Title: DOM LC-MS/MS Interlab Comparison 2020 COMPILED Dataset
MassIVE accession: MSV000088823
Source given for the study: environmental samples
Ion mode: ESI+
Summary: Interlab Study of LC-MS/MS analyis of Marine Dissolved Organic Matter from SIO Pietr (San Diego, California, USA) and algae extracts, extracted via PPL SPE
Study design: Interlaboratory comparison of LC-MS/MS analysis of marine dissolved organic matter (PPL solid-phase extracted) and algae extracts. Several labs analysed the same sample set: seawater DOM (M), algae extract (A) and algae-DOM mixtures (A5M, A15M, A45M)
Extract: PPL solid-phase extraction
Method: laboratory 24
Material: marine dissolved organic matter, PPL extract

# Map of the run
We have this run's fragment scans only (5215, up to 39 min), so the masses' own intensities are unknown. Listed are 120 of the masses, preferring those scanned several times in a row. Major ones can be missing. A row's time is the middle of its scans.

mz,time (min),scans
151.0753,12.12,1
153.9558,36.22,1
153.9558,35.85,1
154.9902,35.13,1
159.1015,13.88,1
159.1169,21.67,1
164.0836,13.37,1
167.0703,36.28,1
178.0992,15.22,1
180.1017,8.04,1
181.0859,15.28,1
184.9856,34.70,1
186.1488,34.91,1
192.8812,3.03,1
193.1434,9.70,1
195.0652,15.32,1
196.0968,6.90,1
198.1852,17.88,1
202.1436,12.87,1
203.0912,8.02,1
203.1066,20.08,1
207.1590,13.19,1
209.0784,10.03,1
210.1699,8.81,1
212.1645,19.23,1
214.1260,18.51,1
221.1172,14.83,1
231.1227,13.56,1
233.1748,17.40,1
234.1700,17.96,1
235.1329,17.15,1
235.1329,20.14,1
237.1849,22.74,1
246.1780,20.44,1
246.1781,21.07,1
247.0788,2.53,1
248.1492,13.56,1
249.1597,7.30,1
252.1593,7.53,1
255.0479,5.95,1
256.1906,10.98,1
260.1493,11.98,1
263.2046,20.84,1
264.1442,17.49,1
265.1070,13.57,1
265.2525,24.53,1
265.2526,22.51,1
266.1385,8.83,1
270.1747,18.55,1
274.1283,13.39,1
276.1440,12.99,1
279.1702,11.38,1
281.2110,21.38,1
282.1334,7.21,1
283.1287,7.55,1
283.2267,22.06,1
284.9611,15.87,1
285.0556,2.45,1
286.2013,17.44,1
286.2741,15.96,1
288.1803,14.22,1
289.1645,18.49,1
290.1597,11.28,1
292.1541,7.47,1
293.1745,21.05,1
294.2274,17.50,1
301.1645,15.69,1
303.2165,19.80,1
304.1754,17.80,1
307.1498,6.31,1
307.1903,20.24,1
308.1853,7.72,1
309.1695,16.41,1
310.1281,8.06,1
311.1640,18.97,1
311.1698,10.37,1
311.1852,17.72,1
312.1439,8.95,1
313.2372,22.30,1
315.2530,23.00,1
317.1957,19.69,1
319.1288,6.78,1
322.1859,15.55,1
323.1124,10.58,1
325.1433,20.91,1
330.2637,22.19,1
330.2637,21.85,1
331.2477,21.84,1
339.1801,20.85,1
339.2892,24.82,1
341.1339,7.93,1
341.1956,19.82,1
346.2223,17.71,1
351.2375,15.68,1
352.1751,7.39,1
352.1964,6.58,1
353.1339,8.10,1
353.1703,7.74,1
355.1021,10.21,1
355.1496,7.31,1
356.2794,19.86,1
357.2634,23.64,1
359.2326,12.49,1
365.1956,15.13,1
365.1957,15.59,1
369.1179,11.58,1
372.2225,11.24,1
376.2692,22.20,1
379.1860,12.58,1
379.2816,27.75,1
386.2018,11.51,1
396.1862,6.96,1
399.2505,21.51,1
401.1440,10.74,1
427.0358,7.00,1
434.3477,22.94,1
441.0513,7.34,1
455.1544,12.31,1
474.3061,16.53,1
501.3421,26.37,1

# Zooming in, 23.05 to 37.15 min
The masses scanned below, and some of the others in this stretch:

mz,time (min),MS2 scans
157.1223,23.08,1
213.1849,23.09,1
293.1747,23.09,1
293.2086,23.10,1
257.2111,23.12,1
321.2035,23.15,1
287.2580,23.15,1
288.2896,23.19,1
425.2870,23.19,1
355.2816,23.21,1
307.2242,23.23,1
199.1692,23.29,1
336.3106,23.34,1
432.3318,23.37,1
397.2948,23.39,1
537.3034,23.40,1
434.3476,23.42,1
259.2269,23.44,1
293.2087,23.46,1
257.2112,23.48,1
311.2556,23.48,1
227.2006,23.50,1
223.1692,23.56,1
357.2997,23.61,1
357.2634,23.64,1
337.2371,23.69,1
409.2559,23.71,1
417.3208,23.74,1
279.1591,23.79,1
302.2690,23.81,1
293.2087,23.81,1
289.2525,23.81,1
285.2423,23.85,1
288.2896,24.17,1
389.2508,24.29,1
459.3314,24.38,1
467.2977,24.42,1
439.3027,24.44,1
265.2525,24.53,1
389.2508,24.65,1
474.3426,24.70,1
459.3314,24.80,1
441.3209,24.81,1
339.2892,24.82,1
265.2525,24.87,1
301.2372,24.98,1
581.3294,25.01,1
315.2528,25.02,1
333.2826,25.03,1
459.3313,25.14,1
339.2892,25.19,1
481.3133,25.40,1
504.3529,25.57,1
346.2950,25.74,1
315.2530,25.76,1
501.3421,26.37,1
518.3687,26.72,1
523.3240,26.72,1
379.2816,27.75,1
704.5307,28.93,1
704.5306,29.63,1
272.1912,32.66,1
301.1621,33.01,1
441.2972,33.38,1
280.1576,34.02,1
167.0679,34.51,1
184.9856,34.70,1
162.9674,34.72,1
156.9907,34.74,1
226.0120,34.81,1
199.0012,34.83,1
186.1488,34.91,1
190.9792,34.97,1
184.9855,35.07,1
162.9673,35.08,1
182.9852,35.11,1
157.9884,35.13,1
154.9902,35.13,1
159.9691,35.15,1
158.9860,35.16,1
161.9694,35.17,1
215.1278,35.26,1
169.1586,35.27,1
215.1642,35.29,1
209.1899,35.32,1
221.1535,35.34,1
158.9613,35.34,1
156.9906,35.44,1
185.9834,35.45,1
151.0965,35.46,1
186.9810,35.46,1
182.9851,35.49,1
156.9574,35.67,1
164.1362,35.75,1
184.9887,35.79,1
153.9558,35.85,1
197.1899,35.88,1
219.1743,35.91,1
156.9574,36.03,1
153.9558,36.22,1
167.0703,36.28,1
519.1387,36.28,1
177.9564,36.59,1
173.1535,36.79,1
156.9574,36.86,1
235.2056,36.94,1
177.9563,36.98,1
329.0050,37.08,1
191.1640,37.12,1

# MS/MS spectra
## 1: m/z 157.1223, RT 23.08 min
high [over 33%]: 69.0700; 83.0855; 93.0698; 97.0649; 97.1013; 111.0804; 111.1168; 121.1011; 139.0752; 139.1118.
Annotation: Ion C9H17O2+, likely [M+H]+ of C9H16O2; structure open. (p = 0.94). Class: Lactones.
Structure candidates for C9H16O2 [M+H]+, most likely first:
- Hept-trans-2-en-1-yl acetate, CCCCC=CCOC(C)=O 3%
- hex-2-en-1-yl propanoate, CCCC=CCOC(=O)CC 3%
- Delta-nonalactone, CCCCC1CCCC(=O)O1 3%
- Allyl hexanoate, C=CCOC(=O)CCCCC 3%
- not listed 88%
Fragment ions:
- 69.0700 C5H9+ (C4H8O2 lost)
- 83.0855 C6H11+ (C3H6O2 lost)
- 93.0698 C7H9+
- 97.0649 C6H9O+ (C3H8O lost)
- 97.1013 C7H13+ (C2H4O2 lost)
- 111.0804 C7H11O+ (C2H6O lost)
- 111.1168 C8H15+ (CH2O2 lost)
- 121.1011 C9H13+ (2 H2O lost)
- 139.1118 C9H15O+ (H2O lost)

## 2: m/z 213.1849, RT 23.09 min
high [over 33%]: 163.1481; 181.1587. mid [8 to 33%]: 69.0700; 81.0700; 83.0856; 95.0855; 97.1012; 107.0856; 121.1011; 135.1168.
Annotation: Ion formula C13H25O2+; adduct and structure open. (p = 1.00).
Structure candidates for C13H26O3 [M+H-H2O]+, most likely first:
- methyl 5-hydroxydodecanoate, CCCCCCCC(O)CCCC(=O)OC 7%
- methyl 10-hydroxydodecanoate, CCC(O)CCCCCCCCC(=O)OC 5%
- methyl 4-hydroxydodecanoate, CCCCCCCCC(O)CCC(=O)OC 3%
- not listed 85%
Fragment ions:
- 69.0700 C5H9+
- 81.0700 C6H9+
- 83.0856 C6H11+
- 95.0855 C7H11+
- 97.1012 C7H13+
- 107.0856 C8H11+
- 135.1168 C10H15+
- 163.1481 C12H19+
- 181.1587 C12H21O+ (CH4O lost)

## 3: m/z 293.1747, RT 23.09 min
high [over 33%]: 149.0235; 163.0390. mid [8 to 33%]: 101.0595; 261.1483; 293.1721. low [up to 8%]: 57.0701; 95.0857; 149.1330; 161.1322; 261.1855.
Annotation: Ion C17H25O4+, likely [M+H]+ of C17H24O4; structure open. (p = 0.99).
Fragment ions:
- 57.0701 C4H9+
- 95.0857 C7H11+
- 101.0595 C5H9O2+
- 149.0235 C8H5O3+
- 149.1330 C11H17+
- 161.1322 C12H17+
- 163.0390 C9H7O3+
- 261.1483 C16H21O3+ (CH4O lost)
- 293.1721 C17H25O4+ (precursor)

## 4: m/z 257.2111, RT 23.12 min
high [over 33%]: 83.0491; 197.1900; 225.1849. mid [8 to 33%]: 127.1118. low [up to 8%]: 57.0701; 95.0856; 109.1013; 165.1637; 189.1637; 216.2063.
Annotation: Ion formula C15H29O3+; adduct and structure open. (p = 1.00).
Fragment ions:
- 57.0701 C4H9+
- 83.0491 C5H7O+
- 95.0856 C7H11+
- 109.1013 C8H13+
- 127.1118 C8H15O+
- 165.1637 C12H21+ (C3H8O3 lost)
- 189.1637 C14H21+
- 197.1900 C13H25O+ (C2H4O2 lost)
- 225.1849 C14H25O2+ (CH4O lost)

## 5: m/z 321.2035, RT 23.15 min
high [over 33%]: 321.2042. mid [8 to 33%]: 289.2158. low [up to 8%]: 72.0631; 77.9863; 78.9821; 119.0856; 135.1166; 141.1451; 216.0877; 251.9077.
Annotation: Low-mass fragments fit 135.1166 C10H15+, 119.0856 C9H11+. No formula scored well. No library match.

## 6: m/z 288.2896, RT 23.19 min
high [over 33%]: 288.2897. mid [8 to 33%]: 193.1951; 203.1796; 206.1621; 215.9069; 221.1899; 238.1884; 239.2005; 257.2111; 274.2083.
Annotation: No formula scored well. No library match.

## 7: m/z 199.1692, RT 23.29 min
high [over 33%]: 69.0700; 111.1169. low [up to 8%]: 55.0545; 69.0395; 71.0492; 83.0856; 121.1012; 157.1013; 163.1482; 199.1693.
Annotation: Ion formula C12H23O2+; adduct and structure open. (p = 1.00).
Structure candidates for C12H24O3 [M+H-H2O]+, most likely first:
- CC(C)C(=O)OCC(C)(C)C(O)C(C)C 16%
- not listed 84%
Fragment ions:
- 55.0545 C4H7+
- 69.0700 C5H9+
- 71.0492 C4H7O+
- 83.0856 C6H11+
- 111.1169 C8H15+ (C4H8O2 lost)
- 199.1693 C12H23O2+ (precursor)

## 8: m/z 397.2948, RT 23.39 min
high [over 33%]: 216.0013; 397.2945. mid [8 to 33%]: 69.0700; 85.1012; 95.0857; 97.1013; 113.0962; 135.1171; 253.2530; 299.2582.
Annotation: Ion formula C23H41O5+; adduct and structure open. A better scan would help confirm this. (p = 0.94).
Fragment ions:
- 69.0700 C5H9+
- 85.1012 C6H13+
- 95.0857 C7H11+
- 97.1013 C7H13+
- 113.0962 C7H13O+
- 135.1171 C10H15+
- 253.2530 C17H33O+
- 299.2582 C18H35O3+ (C5H6O2 lost)
- 397.2945 C23H41O5+ (precursor)

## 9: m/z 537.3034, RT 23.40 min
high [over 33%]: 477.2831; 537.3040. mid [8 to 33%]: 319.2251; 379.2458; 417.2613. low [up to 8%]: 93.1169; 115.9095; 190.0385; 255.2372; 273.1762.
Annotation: Ion C27H46NaO9+, likely [M+Na]+ of C27H46O9; structure open. (p = 0.96).
Fragment ions:
- 319.2251 C18H32NaO3+
- 379.2458 C20H36NaO5+
- 417.2613 C23H38NaO5+
- 477.2831 C25H42NaO7+ (C2H4O2 lost)
- 537.3040 C27H46NaO9+ (precursor)

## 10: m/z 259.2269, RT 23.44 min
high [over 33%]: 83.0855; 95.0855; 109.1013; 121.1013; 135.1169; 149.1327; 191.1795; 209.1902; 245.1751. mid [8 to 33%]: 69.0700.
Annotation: Ion C15H31O3+, likely [M+H]+ of C15H30O3; structure open. (p = 0.99).
Fragment ions:
- 69.0700 C5H9+
- 83.0855 C6H11+
- 95.0855 C7H11+
- 109.1013 C8H13+
- 121.1013 C9H13+
- 135.1169 C10H15+
- 191.1795 C14H23+
- 209.1902 C14H25O+

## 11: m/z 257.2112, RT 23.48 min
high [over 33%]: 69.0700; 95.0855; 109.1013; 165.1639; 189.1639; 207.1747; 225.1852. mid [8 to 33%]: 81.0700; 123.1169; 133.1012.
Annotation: Ion C15H29O3+, likely [M+H]+ of C15H28O3; structure open. (p = 0.94).
Fragment ions:
- 69.0700 C5H9+
- 81.0700 C6H9+
- 95.0855 C7H11+
- 109.1013 C8H13+
- 123.1169 C9H15+
- 133.1012 C10H13+
- 165.1639 C12H21+ (C3H8O3 lost)
- 189.1639 C14H21+
- 207.1747 C14H23O+
- 225.1852 C14H25O2+ (CH4O lost)

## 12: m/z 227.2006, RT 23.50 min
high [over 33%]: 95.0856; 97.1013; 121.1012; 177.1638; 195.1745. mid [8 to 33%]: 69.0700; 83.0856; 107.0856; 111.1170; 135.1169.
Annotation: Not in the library, but it fragments like FA 14:1 methyl ester offset by -14.0157 = -CH2. Likely C14H26O2, observed as [M+H]+. Suggests one CH2 fewer (demethylated form or lower homolog). The scaffold is a hypothesis.
Fragment ions:
- 69.0700 C5H9+
- 83.0856 C6H11+
- 95.0856 C7H11+
- 97.1013 C7H13+
- 107.0856 C8H11+
- 111.1170 C8H15+
- 121.1012 C9H13+
- 177.1638 C13H21+
- 195.1745 C13H23O+ (CH4O lost)

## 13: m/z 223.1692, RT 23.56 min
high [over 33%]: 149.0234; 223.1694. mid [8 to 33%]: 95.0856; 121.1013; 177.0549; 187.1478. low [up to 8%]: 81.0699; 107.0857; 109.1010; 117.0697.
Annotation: Ion formula C14H23O2+; adduct and structure open.

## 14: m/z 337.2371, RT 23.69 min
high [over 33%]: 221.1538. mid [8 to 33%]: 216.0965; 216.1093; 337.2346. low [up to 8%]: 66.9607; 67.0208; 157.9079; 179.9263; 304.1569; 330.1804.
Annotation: Best ion formula, uncertain: C20H33O4+. (p = 0.80).
Fragment ions:
- 221.1538 C14H21O2+
- 337.2346 C20H33O4+ (precursor)

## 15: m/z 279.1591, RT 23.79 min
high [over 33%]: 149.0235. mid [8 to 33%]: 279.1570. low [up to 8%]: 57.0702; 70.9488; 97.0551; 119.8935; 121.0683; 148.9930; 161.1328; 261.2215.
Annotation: Ion C16H23O4+, likely [M+H]+ of C16H22O4; structure open. (p = 0.97).
Structure candidates for C16H22O4 [M+H]+, most likely first:
- Dibutyl phthalate, CCCCOC(=O)c1ccccc1C(=O)OCCCC 47%
- Diisobutyl phthalate, CC(C)COC(=O)c1ccccc1C(=O)OCC(C)C 8%
- Octyl hydrogen phthalate, CCCCCCCCOC(=O)c1ccccc1C(=O)O 4%
- not listed 41%
Fragment ions:
- 57.0702 C4H9+
- 149.0235 C8H5O3+
- 161.1328 C12H17+
- 279.1570 C16H23O4+ (precursor)

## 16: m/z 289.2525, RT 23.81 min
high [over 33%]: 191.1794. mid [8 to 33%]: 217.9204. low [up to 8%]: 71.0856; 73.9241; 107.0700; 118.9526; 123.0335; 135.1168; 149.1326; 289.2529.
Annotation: Ion formula C20H33O+; adduct and structure open. (p = 1.00).
Fragment ions:
- 71.0856 C5H11+
- 135.1168 C10H15+
- 149.1326 C11H17+
- 191.1794 C14H23+ (C6H10O lost)
- 289.2529 C20H33O+ (precursor)

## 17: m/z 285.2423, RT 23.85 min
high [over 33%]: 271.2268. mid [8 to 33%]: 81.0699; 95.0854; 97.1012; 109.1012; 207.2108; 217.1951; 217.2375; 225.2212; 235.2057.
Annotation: Ion C17H33O3+, likely [M+H]+ of C17H32O3; structure open. (p = 0.90).
Structure candidates for C17H32O3 [M+H]+, most likely first:
- methyl 12-oxohexadecanoate, CCCCC(=O)CCCCCCCCCCC(=O)OC 10%
- methyl 11-oxohexadecanoate, CCCCCC(=O)CCCCCCCCCC(=O)OC 3%
- not listed 87%
Fragment ions:
- 81.0699 C6H9+
- 95.0854 C7H11+
- 97.1012 C7H13+
- 109.1012 C8H13+
- 207.2108 C15H27+ (C2H6O3 lost)
- 217.1951 C16H25+
- 225.2212 C15H29O+ (C2H4O2 lost)
- 235.2057 C16H27O+
- 271.2268 C16H31O3+ (CH2 lost)

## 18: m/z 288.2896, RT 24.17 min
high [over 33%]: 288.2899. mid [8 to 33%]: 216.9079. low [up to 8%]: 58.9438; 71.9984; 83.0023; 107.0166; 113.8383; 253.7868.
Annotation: Best ion formula, uncertain: C17H38NO2+.

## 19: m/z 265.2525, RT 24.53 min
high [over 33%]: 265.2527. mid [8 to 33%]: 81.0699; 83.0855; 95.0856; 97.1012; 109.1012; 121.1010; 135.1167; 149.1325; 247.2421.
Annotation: [M+H-H2O]+ of FA 18:1, C18H34O2; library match, given at the level the spectrum supports.
Fragment ions:
- 81.0699 C6H9+
- 83.0855 C6H11+
- 95.0856 C7H11+
- 97.1012 C7H13+
- 109.1012 C8H13+
- 121.1010 C9H13+
- 135.1167 C10H15+
- 149.1325 C11H17+
- 247.2421 C18H31+ (H2O lost)
- 265.2527 C18H33O+ (precursor)

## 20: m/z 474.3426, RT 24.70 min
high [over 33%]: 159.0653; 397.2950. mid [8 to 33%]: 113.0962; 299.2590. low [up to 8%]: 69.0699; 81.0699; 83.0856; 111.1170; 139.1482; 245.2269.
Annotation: Best ion formula, uncertain: C25H48NO7+.
Fragment ions:
- 69.0699 C5H9+
- 81.0699 C6H9+
- 83.0856 C6H11+
- 111.1170 C8H15+
- 113.0962 C7H13O+
- 139.1482 C10H19+
- 159.0653 C7H11O4+
- 245.2269 C18H29+
- 299.2590 C18H35O3+
- 397.2950 C23H41O5+ (C2H7NO2 lost)

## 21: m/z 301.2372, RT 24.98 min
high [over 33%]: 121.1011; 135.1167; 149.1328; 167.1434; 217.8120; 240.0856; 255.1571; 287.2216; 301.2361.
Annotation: Ion C17H33O4+, likely [M+H]+ of C17H32O4; structure open. A better scan would help confirm this. (p = 0.87).
Fragment ions:
- 121.1011 C9H13+
- 135.1167 C10H15+
- 149.1328 C11H17+
- 167.1434 C11H19O+
- 287.2216 C16H31O4+ (CH2 lost)
- 301.2361 C17H33O4+ (precursor)

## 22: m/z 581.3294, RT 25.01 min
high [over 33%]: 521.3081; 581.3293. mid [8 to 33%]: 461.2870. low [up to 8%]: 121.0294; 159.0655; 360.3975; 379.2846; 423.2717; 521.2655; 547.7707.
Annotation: Ion C29H50NaO10+, likely [M+Na]+ of C29H50O10; structure open. (p = 0.97).
Fragment ions:
- 121.0294 C7H5O2+
- 159.0655 C7H11O4+
- 379.2846 C23H39O4+
- 423.2717 C22H40NaO6+
- 461.2870 C25H42NaO6+
- 521.3081 C27H46NaO8+ (C2H4O2 lost)
- 581.3293 C29H50NaO10+ (precursor)

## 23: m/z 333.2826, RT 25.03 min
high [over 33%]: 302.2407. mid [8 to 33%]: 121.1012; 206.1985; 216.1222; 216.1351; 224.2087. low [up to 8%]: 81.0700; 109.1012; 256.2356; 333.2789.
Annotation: Ion formula C18H38NO4+; adduct and structure open. The selected precursor is its M+1 isotope peak.

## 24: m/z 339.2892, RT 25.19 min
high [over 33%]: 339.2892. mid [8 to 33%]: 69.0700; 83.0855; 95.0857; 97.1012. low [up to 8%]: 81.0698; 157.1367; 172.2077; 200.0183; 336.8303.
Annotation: Best ion formula, uncertain: C21H39O3+. (p = 0.86).
Fragment ions:
- 69.0700 C5H9+
- 81.0698 C6H9+
- 83.0855 C6H11+
- 95.0857 C7H11+
- 97.1012 C7H13+
- 339.2892 C21H39O3+ (precursor)

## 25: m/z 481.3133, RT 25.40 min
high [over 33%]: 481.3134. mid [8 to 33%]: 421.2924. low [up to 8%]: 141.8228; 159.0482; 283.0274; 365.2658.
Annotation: Ion C25H46NaO7+, likely [M+Na]+ of C25H46O7; structure open. This ion alone may not settle the call. (p = 0.93).
Fragment ions:
- 365.2658 C20H38NaO4+
- 421.2924 C23H42NaO5+ (C2H4O2 lost)
- 481.3134 C25H46NaO7+ (precursor)

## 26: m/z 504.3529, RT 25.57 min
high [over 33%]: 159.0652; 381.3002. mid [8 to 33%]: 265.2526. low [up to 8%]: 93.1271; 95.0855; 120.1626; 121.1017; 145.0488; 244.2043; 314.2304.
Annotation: Ion C26H50NO8+, likely [M+NH4]+ of C26H46O8; structure open. (p = 0.91).
Fragment ions:
- 95.0855 C7H11+
- 121.1017 C9H13+
- 145.0488 C6H9O4+
- 159.0652 C7H11O4+
- 265.2526 C18H33O+
- 381.3002 C23H41O4+

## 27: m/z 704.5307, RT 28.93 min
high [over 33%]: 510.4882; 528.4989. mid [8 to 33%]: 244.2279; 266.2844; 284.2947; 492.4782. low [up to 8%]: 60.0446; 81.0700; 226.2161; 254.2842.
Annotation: [M+H]+ of C38H73NO10; a weak lead is Alpha-Galactouronosylceramide II, CCCCCCCCCCCCCCCC(O)C(COC1OC(C(=O)O)C(O)C(O)C1O)NC(=O)C(O)CCCCCCCCCCCC or something close to it. (p = 0.68).
Fragment ions:
- 81.0700 C6H9+
- 226.2161 C14H28NO+
- 244.2279 C14H30NO2+
- 254.2842 C17H36N+
- 266.2844 C18H36N+
- 284.2947 C18H38NO+
- 492.4782 C32H62NO2+
- 510.4882 C32H64NO3+
- 528.4989 C32H66NO4+

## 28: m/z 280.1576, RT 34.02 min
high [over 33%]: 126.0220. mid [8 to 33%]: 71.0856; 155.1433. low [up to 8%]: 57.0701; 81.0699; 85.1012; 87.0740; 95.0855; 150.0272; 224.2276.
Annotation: Ion C12H26NO4S+, likely [M+H]+ of C12H25NO4S; structure open. (p = 0.98). Class: Fatty Acyls.
Fragment ions:
- 71.0856 C5H11+
- 81.0699 C6H9+
- 85.1012 C6H13+
- 95.0855 C7H11+
- 126.0220 C2H8NO3S+
- 155.1433 C10H19O+

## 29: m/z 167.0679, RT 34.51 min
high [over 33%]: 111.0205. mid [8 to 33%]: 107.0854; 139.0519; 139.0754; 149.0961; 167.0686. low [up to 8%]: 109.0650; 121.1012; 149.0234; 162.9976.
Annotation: No formula scored well. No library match.

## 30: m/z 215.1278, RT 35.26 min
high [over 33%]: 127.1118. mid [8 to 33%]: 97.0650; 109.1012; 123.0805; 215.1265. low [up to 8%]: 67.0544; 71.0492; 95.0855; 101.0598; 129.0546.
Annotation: Ion formula C11H19O4+; adduct and structure open. (p = 0.96).
Fragment ions:
- 67.0544 C5H7+
- 71.0492 C4H7O+
- 95.0855 C7H11+
- 97.0650 C6H9O+
- 101.0598 C5H9O2+
- 109.1012 C8H13+
- 123.0805 C8H11O+ (C3H8O3 lost)
- 127.1118 C8H15O+ (C3H4O3 lost)
- 129.0546 C6H9O3+ (C5H10O lost)
- 215.1265 C11H19O4+ (precursor)

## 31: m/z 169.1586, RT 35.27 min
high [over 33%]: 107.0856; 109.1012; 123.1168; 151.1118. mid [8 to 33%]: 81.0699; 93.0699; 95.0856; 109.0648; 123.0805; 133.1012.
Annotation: Ion C11H21O+, likely [M+H]+ of C11H20O; structure open. (p = 0.90).
Fragment ions:
- 81.0699 C6H9+ (C5H12O lost)
- 95.0856 C7H11+ (C4H10O lost)
- 107.0856 C8H11+
- 109.1012 C8H13+ (C3H8O lost)
- 123.1168 C9H15+ (C2H6O lost)

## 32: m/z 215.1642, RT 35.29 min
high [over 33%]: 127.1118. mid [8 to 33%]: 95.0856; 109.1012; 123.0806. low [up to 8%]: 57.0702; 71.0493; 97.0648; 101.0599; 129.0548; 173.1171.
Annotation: Ion formula C12H23O3+; adduct and structure open. (p = 0.99).
Fragment ions:
- 57.0702 C4H9+
- 71.0493 C4H7O+
- 95.0856 C7H11+
- 97.0648 C6H9O+
- 101.0599 C5H9O2+
- 109.1012 C8H13+
- 127.1118 C8H15O+ (C4H8O2 lost)
- 129.0548 C6H9O3+ (C6H14 lost)
- 173.1171 C9H17O3+ (C3H6 lost)

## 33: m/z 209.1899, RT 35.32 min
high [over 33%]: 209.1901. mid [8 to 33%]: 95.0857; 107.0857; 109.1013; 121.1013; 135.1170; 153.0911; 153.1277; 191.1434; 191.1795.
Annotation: Ion C14H25O+, likely [M+H]+ of C14H24O; structure open. (p = 0.93).
Fragment ions:
- 95.0857 C7H11+
- 107.0857 C8H11+
- 109.1013 C8H13+
- 121.1013 C9H13+ (C5H12O lost)
- 135.1170 C10H15+ (C4H10O lost)
- 153.1277 C10H17O+ (C4H8 lost)
- 191.1795 C14H23+ (H2O lost)
- 209.1901 C14H25O+ (precursor)

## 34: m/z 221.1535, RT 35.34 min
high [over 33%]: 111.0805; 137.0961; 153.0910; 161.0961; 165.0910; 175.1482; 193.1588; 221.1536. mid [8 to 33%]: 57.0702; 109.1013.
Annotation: Ion C14H21O2+, likely [M+H]+ of C14H20O2; structure open. (p = 0.79).
Structure candidates for C14H20O2 [M+H]+, most likely first:
- 2,6-Di-tert-butyl-1,4-benzoquinone, CC(C)(C)C1=CC(=O)C=C(C(C)(C)C)C1=O 15%
- 3,5-Di-tert-butyl-o-benzoquinone, CC(C)(C)C1=CC(=O)C(=O)C(C(C)(C)C)=C1 7%
- CC(C)(C)C1=CC(=O)C(C(C)(C)C)=CC1=O 5%
- not listed 73%
Fragment ions:
- 57.0702 C4H9+
- 109.1013 C8H13+
- 111.0805 C7H11O+
- 137.0961 C9H13O+ (C5H8O lost)
- 153.0910 C9H13O2+ (C5H8 lost)
- 161.0961 C11H13O+ (C3H8O lost)
- 165.0910 C10H13O2+ (C4H8 lost)
- 175.1482 C13H19+ (CH2O2 lost)
- 193.1588 C13H21O+ (CO lost)
- 221.1536 C14H21O2+ (precursor)

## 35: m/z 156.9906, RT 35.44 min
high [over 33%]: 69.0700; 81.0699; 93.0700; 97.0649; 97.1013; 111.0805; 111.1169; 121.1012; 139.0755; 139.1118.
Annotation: No formula scored well. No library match.

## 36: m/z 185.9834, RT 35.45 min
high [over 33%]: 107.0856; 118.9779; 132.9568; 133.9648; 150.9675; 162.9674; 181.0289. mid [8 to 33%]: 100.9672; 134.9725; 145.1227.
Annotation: No formula scored well. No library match.

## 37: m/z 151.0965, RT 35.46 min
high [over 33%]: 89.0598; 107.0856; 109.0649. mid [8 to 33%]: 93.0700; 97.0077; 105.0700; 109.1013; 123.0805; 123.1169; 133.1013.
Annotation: Ion C6H15O4+, likely [M+H]+ of C6H14O4; structure open. Much of the strong signal is not assigned to this ion.

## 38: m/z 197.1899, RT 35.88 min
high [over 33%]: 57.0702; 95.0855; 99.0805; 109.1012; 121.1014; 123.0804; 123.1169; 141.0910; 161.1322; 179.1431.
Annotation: Ion C13H25O+, likely [M+H]+ of C13H24O; structure open.

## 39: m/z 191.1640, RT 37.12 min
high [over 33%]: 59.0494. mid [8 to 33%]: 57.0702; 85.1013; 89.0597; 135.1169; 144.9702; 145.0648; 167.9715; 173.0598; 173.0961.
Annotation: Ion C10H23O3+, likely [M+H]+ of C10H22O3; structure open.

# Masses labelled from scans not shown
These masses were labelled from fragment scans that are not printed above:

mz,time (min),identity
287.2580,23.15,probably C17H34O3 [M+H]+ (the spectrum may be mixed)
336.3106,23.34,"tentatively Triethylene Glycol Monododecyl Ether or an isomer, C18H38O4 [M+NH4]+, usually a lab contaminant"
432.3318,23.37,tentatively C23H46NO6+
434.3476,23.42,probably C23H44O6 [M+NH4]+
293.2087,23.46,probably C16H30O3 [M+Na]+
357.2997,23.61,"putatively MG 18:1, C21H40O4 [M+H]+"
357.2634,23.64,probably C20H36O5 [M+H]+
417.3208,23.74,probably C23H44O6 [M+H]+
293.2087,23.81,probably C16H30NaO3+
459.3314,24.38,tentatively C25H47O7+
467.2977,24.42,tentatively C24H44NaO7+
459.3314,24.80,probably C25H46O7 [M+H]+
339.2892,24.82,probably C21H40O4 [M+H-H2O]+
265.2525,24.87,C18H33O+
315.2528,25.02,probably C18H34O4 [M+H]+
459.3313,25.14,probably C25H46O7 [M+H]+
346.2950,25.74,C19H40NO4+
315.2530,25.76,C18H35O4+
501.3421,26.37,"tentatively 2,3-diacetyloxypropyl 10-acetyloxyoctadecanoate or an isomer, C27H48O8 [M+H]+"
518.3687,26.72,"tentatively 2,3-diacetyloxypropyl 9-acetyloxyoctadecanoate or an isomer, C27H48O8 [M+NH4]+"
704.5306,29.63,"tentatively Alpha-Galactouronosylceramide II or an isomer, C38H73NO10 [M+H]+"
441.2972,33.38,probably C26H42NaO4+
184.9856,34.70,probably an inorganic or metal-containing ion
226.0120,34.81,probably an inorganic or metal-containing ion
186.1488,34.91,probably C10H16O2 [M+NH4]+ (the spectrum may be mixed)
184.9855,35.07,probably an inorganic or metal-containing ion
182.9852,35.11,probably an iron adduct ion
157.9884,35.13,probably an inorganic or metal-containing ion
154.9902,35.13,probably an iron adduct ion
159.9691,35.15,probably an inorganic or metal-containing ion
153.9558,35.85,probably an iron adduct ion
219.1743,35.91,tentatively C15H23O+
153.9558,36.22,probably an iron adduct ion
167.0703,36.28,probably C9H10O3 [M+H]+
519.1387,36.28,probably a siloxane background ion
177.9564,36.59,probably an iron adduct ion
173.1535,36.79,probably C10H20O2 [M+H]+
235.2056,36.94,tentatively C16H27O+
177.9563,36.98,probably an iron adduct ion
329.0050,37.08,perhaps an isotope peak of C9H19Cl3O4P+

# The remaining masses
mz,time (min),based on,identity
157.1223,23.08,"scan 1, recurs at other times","probably C9H16O2 [M+H]+ (perhaps background, or a peak's tail)"
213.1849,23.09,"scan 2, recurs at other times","C13H25O2+ (perhaps background, or a peak's tail)"
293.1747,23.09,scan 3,probably C17H24O4 [M+H]+
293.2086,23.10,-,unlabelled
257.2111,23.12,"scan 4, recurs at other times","C15H29O3+ (perhaps background, or a peak's tail)"
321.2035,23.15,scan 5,unlabelled
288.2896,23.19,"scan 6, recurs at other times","unlabelled (perhaps background, or a peak's tail)"
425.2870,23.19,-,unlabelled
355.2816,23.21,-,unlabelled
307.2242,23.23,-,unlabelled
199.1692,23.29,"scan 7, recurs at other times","C12H23O2+ (perhaps background, or a peak's tail)"
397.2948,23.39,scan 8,probably C23H41O5+
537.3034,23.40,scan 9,probably C27H46O9 [M+Na]+
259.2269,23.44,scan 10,probably C15H30O3 [M+H]+
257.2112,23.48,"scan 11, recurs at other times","probably C15H28O3 [M+H]+ (perhaps background, or a peak's tail)"
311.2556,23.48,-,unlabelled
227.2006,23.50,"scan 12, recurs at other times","probably C14H26O2 [M+H]+ (perhaps background, or a peak's tail)"
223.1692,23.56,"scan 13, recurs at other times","probably C14H23O2+ (perhaps background, or a peak's tail)"
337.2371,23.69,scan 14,tentatively C20H33O4+
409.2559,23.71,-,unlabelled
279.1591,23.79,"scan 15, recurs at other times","probably C16H22O4 [M+H]+ (perhaps background, or a peak's tail)"
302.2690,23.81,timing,probably [M+NH4]+ of the molecule that gives 285.2423 (C17H32O3)
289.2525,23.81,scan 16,C20H33O+
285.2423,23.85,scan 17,probably C17H32O3 [M+H]+
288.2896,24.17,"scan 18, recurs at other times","tentatively C17H38NO2+ (perhaps background, or a peak's tail)"
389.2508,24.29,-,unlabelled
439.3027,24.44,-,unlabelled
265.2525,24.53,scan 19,"putatively FA 18:1, C18H34O2 [M+H-H2O]+"
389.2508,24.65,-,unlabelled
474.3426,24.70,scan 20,tentatively C25H48NO7+
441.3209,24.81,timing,probably [M+H-H2O]+ of the molecule that gives 459.3314 (C25H46O7)
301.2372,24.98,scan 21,probably C17H32O4 [M+H]+
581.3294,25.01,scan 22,probably C29H50O10 [M+Na]+
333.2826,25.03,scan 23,perhaps an isotope peak of C18H38NO4+
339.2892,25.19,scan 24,tentatively C21H39O3+
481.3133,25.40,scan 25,probably C25H46O7 [M+Na]+
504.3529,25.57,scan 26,probably C26H46O8 [M+NH4]+
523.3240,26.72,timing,probably [M+Na]+ of the molecule that gives 518.3687 (C27H48O8)
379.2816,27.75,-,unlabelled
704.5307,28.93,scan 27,"tentatively Alpha-Galactouronosylceramide II or an isomer, C38H73NO10 [M+H]+"
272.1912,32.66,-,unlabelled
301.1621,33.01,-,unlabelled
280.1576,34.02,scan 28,probably C12H25NO4S [M+H]+
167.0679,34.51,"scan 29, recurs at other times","unlabelled (perhaps background, or a peak's tail)"
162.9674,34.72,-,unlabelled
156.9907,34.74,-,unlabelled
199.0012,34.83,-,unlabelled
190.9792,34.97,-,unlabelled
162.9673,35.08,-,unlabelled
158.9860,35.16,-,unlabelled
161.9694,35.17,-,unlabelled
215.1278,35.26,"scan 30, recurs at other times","C11H19O4+ (perhaps background, or a peak's tail)"
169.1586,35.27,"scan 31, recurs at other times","probably C11H20O [M+H]+ (perhaps background, or a peak's tail)"
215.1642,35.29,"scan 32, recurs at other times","C12H23O3+ (perhaps background, or a peak's tail)"
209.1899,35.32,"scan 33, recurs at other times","probably C14H24O [M+H]+ (perhaps background, or a peak's tail)"
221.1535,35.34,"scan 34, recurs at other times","probably C14H20O2 [M+H]+ (perhaps background, or a peak's tail)"
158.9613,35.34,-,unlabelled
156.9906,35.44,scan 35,unlabelled
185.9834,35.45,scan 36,unlabelled
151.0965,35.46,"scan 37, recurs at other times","probably C6H14O4 [M+H]+ (the spectrum may be mixed) (perhaps background, or a peak's tail)"
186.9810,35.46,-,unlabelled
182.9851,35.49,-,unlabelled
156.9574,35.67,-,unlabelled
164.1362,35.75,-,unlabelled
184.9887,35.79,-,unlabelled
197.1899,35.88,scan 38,probably C13H24O [M+H]+
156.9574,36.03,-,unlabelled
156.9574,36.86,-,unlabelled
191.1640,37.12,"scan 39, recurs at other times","probably C10H22O3 [M+H]+ (perhaps background, or a peak's tail)"

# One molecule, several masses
- At 23.85 min, 2 masses probably come from one molecule, C17H32O3: 285.2423 [M+H]+ and 302.2690 [M+NH4]+.
- At 24.80 min, 2 masses probably come from one molecule, C25H46O7: 459.3314 [M+H]+ and 441.3209 [M+H-H2O]+.
- At 26.72 min, 2 masses probably come from one molecule, tentatively 2,3-diacetyloxypropyl 9-acetyloxyoctadecanoate or an isomer (C27H48O8): 518.3687 [M+NH4]+ and 523.3240 [M+Na]+.